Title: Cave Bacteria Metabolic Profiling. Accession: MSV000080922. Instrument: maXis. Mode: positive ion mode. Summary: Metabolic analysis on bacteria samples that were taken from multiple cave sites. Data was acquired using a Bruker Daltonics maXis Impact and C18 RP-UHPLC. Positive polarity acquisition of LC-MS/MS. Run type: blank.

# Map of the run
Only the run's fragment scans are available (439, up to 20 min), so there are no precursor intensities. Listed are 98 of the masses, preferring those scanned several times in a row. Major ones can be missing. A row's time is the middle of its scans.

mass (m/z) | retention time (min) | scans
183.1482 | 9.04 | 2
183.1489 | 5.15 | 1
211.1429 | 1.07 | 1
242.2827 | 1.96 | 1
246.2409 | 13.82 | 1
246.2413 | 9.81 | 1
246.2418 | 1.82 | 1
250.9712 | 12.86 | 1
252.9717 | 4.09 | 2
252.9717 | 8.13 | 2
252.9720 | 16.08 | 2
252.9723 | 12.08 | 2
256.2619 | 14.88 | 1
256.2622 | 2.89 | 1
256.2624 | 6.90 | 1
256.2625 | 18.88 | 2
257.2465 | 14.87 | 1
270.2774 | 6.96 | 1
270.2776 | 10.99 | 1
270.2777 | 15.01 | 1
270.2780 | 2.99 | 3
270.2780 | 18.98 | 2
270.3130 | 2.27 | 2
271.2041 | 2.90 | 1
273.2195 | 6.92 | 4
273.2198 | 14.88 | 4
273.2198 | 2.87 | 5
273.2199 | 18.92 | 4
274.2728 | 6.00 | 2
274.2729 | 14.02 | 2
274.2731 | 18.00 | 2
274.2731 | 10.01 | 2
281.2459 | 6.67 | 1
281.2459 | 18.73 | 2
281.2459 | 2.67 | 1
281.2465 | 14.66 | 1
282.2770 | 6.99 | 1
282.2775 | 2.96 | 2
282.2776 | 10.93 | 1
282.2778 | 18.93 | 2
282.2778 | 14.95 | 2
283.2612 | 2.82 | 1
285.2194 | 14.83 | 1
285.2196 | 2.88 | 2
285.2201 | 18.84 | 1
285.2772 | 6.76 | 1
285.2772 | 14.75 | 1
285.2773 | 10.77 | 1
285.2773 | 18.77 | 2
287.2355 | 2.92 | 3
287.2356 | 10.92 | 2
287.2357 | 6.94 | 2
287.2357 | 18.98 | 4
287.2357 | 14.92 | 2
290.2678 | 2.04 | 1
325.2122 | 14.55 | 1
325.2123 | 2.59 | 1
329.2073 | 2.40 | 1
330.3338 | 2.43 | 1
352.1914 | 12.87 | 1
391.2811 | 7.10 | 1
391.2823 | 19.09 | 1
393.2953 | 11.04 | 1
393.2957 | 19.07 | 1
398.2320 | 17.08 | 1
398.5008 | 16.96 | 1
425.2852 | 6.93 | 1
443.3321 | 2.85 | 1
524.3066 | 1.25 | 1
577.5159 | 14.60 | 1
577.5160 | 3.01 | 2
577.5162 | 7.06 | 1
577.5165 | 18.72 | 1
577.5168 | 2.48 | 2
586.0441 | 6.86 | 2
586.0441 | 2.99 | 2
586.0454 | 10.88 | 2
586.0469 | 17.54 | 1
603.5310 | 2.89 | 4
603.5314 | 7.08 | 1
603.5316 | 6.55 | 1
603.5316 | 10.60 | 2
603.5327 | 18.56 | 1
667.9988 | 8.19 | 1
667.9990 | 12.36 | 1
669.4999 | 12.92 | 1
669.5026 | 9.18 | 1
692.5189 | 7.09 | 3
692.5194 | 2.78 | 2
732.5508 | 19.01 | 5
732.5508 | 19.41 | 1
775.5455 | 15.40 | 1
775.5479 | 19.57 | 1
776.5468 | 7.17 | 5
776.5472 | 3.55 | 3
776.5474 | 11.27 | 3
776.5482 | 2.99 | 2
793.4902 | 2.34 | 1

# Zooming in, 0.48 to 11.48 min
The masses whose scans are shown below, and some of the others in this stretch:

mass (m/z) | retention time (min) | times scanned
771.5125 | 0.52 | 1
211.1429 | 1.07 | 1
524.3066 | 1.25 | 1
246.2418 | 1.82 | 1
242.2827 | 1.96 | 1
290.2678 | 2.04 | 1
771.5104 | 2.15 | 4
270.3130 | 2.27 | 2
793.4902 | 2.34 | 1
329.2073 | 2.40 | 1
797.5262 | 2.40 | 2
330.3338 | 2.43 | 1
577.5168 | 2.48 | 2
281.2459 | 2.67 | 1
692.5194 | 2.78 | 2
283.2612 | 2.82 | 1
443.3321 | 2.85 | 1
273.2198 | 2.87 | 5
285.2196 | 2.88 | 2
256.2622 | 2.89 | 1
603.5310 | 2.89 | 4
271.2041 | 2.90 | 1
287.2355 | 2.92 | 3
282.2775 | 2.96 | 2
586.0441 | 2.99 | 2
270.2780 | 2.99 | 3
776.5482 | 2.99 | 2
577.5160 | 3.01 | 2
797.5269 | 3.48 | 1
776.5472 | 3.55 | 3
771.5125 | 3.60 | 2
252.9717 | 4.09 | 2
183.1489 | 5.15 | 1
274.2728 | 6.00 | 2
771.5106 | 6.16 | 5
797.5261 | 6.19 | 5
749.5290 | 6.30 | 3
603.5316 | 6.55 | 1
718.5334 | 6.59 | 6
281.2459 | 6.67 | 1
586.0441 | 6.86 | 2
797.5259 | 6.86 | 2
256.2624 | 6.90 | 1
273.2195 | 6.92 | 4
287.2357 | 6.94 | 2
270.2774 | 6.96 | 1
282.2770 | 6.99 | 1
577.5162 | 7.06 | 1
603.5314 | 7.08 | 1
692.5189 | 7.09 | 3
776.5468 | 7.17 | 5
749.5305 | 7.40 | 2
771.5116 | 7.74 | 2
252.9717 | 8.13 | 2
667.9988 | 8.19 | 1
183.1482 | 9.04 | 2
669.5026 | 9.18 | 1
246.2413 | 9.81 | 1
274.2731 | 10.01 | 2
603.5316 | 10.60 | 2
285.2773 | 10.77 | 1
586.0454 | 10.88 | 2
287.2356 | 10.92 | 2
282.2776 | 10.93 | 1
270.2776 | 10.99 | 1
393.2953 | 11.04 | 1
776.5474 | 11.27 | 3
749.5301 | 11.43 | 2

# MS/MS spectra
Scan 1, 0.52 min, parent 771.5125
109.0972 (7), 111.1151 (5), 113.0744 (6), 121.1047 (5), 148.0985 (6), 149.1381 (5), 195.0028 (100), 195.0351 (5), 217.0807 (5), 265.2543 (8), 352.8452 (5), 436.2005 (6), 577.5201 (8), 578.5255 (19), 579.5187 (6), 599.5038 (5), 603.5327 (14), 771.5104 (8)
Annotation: Ion formula probably C40H77NaO10P+.
Assigned peaks: 771.5104 = precursor | 265.2543 = C18H33O+ | 195.0028 = C3H9NaO6P+ | 111.1151 = C8H15+

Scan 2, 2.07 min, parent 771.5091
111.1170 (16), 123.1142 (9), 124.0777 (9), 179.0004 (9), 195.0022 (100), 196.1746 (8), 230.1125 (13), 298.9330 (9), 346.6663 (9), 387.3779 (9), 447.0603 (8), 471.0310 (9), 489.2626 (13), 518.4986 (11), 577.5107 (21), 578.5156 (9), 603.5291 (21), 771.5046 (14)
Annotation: Ion formula probably C40H77NaO10P+.
Assigned peaks: 195.0022 = C3H9NaO6P+ | 111.1170 = C8H15+

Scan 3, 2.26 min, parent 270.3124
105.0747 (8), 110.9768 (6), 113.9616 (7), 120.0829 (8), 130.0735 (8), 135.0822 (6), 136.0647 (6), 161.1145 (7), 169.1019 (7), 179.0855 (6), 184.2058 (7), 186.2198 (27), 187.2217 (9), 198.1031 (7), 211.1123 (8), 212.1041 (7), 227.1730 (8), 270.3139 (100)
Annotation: Ion formula probably C18H40N+. A better scan would help confirm this.

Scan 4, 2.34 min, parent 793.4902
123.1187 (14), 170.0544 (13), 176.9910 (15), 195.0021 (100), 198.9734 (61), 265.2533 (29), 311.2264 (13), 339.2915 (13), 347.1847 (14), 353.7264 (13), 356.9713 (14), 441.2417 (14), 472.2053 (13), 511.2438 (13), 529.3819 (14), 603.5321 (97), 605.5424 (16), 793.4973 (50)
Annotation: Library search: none. Formula: undetermined. Low-mass fragments fit 123.1187 C9H15+.

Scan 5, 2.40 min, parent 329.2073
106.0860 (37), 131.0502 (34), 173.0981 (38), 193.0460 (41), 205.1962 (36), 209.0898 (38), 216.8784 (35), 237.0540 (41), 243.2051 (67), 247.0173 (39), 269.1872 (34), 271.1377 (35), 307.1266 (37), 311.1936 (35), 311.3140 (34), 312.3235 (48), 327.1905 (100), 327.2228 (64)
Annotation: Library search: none. Formula: undetermined. Losses from the precursor: C2H4O2 to 269.1872, C3H2O3 to 243.2051. Low-mass fragments fit 106.0860 C4H12NO2+.

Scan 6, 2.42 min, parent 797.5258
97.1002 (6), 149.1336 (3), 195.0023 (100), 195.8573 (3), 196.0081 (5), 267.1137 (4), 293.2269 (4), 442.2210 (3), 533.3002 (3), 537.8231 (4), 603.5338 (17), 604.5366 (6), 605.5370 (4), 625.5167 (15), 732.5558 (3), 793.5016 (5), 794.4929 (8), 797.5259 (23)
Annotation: Ion formula probably C42H79NaO10P+.
Assigned peaks: 797.5259 = precursor | 195.0023 = C3H9NaO6P+ | 97.1002 = C7H13+

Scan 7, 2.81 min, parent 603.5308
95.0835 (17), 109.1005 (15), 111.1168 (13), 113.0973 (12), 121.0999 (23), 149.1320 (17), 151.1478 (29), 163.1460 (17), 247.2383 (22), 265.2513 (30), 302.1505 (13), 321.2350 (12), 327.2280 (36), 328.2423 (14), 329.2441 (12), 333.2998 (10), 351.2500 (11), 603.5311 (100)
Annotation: Ion formula probably C39H71O4+.

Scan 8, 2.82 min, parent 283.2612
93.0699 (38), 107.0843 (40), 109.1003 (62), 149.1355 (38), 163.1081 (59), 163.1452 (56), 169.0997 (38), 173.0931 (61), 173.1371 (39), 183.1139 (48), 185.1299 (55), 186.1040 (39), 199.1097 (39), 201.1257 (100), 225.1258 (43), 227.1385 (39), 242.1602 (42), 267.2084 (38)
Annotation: Ion formula probably C18H35O2+. A better scan would help confirm this. Much of the strong signal is not assigned to this ion.

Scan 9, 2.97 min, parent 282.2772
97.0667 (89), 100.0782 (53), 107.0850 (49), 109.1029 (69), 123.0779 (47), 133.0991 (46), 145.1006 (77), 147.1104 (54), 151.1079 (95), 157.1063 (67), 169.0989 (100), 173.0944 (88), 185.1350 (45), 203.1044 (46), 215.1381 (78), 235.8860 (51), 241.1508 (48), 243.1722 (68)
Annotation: Ion formula probably C18H36NO+. A better scan would help confirm this. Much of the strong signal is not assigned to this ion.

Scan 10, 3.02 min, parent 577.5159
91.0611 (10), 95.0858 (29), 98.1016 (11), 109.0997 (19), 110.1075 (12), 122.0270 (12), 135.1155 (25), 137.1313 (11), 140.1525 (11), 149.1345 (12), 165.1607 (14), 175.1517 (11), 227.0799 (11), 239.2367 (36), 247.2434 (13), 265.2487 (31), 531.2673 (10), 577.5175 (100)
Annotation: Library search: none. Formula: undetermined. Low-mass fragments fit 149.1345 C11H17+.

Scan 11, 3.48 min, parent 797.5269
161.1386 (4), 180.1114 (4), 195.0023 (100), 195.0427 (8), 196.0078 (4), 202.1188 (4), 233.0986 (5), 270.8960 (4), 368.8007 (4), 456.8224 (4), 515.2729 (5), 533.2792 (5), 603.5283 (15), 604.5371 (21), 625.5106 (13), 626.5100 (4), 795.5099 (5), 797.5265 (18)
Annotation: Ion formula probably C42H79NaO10P+.
Assigned peaks: 797.5265 = precursor | 533.2792 = C24H47NaO9P+ | 195.0023 = C3H9NaO6P+

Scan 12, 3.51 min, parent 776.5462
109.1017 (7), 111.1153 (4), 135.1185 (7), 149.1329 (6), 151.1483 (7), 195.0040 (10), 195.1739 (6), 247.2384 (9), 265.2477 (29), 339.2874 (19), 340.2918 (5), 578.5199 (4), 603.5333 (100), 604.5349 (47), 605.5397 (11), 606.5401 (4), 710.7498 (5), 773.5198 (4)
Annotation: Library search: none. Formula: undetermined. Low-mass fragments fit 135.1185 C10H15+, 109.1017 C8H13+.

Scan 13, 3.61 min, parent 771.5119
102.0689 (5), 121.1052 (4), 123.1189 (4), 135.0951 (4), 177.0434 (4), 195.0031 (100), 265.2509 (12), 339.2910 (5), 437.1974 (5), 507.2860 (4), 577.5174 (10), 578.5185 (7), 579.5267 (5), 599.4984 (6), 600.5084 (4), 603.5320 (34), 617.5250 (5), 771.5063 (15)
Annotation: Likely formula C40H77O10P ([M+Na]+, ion C40H77NaO10P+). Likely class: Glycerophospholipids.
Assigned peaks: 771.5063 = precursor | 617.5250 = C36H74O5P+ | 437.1974 = C19H34O9P+

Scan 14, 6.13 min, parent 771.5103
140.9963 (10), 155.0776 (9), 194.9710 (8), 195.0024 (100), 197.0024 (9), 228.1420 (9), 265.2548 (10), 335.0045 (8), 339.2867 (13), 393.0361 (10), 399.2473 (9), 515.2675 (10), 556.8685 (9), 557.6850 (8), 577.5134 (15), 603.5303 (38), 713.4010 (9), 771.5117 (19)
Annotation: Ion formula probably C40H77NaO10P+.
Assigned peaks: 771.5117 = precursor | 265.2548 = C18H33O+ | 195.0024 = C3H9NaO6P+ | 194.9710 = C4H4O7P+

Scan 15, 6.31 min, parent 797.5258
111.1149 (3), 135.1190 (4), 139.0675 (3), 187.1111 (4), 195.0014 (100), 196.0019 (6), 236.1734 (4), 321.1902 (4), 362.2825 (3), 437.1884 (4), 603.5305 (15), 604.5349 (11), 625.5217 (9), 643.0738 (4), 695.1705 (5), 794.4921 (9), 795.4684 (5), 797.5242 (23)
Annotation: Ion formula probably C42H79NaO10P+.

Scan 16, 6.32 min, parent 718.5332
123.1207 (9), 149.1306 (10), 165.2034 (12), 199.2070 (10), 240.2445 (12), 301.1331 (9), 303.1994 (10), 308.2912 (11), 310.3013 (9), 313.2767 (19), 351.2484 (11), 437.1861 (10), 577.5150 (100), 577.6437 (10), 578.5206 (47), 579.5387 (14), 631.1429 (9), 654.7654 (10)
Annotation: Likely formula C39H76NO8P ([M+H]+, ion C39H77NO8P+). Likely class: Glycerophospholipids.
Assigned peaks: 579.5387 = C37H71O4+ | 199.2070 = C13H27O+

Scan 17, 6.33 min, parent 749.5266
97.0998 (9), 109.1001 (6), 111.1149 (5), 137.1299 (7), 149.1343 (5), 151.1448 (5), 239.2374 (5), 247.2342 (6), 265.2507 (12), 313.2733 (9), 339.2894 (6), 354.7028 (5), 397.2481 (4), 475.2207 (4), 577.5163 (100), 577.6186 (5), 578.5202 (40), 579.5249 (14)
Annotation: Ion formula probably C40H78O10P+.
Assigned peaks: 339.2894 = C21H39O3+ | 313.2733 = C19H37O3+ | 265.2507 = C18H33O+ | 239.2374 = C16H31O+ | 149.1343 = C11H17+ | 109.1001 = C8H13+ | 97.0998 = C7H13+

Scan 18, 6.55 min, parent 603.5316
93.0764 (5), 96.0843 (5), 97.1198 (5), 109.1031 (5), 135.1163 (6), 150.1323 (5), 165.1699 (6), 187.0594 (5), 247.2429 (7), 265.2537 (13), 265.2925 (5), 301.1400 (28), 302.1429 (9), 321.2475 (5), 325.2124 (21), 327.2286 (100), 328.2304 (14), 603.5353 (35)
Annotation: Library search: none. Tentative formulas, best first: C34H71N2O6+, score 0.34. Low-mass fragments fit 109.1031 C8H13+.

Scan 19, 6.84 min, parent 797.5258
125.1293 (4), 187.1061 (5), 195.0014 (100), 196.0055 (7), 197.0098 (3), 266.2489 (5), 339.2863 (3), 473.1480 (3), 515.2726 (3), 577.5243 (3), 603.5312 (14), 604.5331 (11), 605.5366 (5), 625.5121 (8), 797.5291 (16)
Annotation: Ion formula probably C42H79NaO10P+.

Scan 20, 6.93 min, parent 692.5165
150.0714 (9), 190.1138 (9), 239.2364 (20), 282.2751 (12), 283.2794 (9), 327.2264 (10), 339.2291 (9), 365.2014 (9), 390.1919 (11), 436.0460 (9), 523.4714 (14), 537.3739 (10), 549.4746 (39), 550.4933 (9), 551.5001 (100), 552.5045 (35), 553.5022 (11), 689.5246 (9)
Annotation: Ion formula probably C37H75NO8P+. Likely class: Glycerophospholipids.
Assigned peaks: 551.5001 = C35H67O4+ | 550.4933 = C31H69NO4P+ | 523.4714 = C33H63O4+ | 239.2364 = C16H31O+

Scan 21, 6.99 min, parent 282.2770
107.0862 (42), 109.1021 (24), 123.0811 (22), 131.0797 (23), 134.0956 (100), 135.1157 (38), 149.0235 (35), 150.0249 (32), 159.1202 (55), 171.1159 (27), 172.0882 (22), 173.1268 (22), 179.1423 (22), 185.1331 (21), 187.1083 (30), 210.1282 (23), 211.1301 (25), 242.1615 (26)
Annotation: Ion formula probably C18H36NO+. A better scan would help confirm this.

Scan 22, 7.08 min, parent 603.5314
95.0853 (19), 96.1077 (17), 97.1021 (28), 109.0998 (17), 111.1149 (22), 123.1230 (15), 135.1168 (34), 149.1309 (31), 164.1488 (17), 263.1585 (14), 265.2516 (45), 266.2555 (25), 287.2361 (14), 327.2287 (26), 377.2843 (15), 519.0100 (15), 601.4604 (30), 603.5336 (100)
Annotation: Ion formula probably C39H71O4+.

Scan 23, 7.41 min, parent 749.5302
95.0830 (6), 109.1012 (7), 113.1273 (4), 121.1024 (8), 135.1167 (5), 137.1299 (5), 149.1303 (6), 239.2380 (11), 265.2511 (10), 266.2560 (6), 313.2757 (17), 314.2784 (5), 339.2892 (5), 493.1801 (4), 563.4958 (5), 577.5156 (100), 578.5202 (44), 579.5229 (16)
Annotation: Likely formula C40H77O10P ([M+H]+, ion C40H78O10P+).
Assigned peaks: 339.2892 = C21H39O3+ | 313.2757 = C19H37O3+ | 265.2511 = C18H33O+ | 239.2380 = C16H31O+ | 135.1167 = C10H15+ | 121.1024 = C9H13+ | 109.1012 = C8H13+

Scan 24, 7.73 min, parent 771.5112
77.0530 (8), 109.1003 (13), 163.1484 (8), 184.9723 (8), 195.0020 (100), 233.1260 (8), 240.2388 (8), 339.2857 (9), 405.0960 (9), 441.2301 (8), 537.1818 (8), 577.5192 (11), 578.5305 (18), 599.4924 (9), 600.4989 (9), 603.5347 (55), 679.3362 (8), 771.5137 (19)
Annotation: Ion formula probably C40H77NaO10P+.
Assigned peaks: 771.5137 = precursor | 441.2301 = C19H38O9P+ | 233.1260 = C9H23NaO3P+ | 195.0020 = C3H9NaO6P+ | 163.1484 = C12H19+

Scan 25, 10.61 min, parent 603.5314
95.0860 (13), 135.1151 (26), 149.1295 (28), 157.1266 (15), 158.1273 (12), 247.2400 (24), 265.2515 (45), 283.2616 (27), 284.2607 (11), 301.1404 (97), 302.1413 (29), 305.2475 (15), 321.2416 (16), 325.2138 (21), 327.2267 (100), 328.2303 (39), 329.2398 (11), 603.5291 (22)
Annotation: Ion formula probably C39H71O4+.

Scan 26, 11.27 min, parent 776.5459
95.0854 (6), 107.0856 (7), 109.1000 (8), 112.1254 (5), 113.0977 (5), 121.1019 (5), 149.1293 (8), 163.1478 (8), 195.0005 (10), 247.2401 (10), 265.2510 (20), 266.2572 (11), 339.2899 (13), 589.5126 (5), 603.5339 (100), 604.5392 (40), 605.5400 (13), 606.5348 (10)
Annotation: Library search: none. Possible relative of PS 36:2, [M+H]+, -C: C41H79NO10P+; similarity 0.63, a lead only. Formula: undetermined. Low-mass fragments fit 121.1019 C9H13+.

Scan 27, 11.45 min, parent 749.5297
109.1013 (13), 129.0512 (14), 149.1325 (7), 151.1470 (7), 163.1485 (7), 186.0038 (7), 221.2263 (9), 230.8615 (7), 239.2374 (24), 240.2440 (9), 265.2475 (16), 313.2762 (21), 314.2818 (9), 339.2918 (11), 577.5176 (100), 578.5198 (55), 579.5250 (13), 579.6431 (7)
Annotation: Likely formula C40H77O10P ([M+H]+, ion C40H78O10P+). Likely class: Glycerophospholipids.
Assigned peaks: 339.2918 = C21H39O3+ | 313.2762 = C19H37O3+ | 239.2374 = C16H31O+ | 221.2263 = C16H29+ | 163.1485 = C12H19+ | 151.1470 = C11H19+ | 149.1325 = C11H17+ | 109.1013 = C8H13+

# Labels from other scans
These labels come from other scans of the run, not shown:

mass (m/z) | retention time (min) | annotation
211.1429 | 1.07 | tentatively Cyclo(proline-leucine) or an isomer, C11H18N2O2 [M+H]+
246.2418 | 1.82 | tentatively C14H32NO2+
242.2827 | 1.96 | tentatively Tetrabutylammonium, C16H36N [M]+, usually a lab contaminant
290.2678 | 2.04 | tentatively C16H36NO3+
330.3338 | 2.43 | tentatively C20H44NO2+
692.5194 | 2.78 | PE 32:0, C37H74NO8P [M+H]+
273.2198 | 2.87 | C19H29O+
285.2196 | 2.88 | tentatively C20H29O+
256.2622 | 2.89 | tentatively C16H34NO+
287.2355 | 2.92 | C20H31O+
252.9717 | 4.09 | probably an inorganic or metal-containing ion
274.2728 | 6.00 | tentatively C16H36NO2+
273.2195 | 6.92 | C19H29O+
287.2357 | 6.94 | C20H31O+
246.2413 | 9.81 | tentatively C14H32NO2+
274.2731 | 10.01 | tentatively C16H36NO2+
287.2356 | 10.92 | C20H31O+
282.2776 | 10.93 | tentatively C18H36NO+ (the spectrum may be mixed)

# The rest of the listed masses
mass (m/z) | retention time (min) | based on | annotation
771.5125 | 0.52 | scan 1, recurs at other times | tentatively C40H77NaO10P+ (perhaps background, or a peak's tail)
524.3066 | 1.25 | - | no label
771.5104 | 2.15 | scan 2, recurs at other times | tentatively C40H77NaO10P+ (perhaps background, or a peak's tail)
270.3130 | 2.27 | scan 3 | tentatively C18H40N+
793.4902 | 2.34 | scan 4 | no label
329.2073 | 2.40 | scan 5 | no label
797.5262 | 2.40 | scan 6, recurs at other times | tentatively C42H79NaO10P+ (perhaps background, or a peak's tail)
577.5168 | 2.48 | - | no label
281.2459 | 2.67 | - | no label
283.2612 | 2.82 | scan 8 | tentatively C18H35O2+ (the spectrum may be mixed)
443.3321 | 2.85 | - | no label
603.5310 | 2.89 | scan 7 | tentatively C39H71O4+
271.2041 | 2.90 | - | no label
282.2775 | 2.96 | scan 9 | tentatively C18H36NO+ (the spectrum may be mixed)
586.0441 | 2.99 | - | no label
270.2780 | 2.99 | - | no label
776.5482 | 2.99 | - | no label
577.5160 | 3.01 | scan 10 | no label
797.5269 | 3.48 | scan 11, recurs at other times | tentatively C42H79NaO10P+ (perhaps background, or a peak's tail)
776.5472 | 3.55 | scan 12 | no label
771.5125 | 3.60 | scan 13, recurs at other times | probably C40H77O10P [M+Na]+ (perhaps background, or a peak's tail)
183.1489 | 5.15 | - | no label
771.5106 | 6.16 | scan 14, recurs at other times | tentatively C40H77NaO10P+ (perhaps background, or a peak's tail)
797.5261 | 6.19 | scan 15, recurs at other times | tentatively C42H79NaO10P+ (perhaps background, or a peak's tail)
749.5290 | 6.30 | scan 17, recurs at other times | tentatively C40H78O10P+ (perhaps background, or a peak's tail)
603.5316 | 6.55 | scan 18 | no label
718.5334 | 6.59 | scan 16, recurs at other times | probably C39H76NO8P [M+H]+ (perhaps background, or a peak's tail)
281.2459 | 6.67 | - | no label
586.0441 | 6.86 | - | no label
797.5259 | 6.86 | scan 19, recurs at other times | tentatively C42H79NaO10P+ (perhaps background, or a peak's tail)
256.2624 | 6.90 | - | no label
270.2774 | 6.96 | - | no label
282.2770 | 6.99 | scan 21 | tentatively C18H36NO+
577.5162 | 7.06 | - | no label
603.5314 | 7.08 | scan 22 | tentatively C39H71O4+
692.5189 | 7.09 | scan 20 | tentatively C37H75NO8P+
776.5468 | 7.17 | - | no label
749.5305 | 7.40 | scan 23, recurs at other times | probably C40H77O10P [M+H]+ (perhaps background, or a peak's tail)
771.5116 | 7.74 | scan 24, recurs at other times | tentatively C40H77NaO10P+ (perhaps background, or a peak's tail)
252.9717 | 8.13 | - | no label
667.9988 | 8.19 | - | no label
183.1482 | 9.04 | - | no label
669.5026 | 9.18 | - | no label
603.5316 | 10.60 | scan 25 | tentatively C39H71O4+
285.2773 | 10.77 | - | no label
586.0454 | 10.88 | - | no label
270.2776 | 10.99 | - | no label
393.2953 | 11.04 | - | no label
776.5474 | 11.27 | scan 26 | no label
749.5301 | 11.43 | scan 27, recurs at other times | probably C40H77O10P [M+H]+ (perhaps background, or a peak's tail)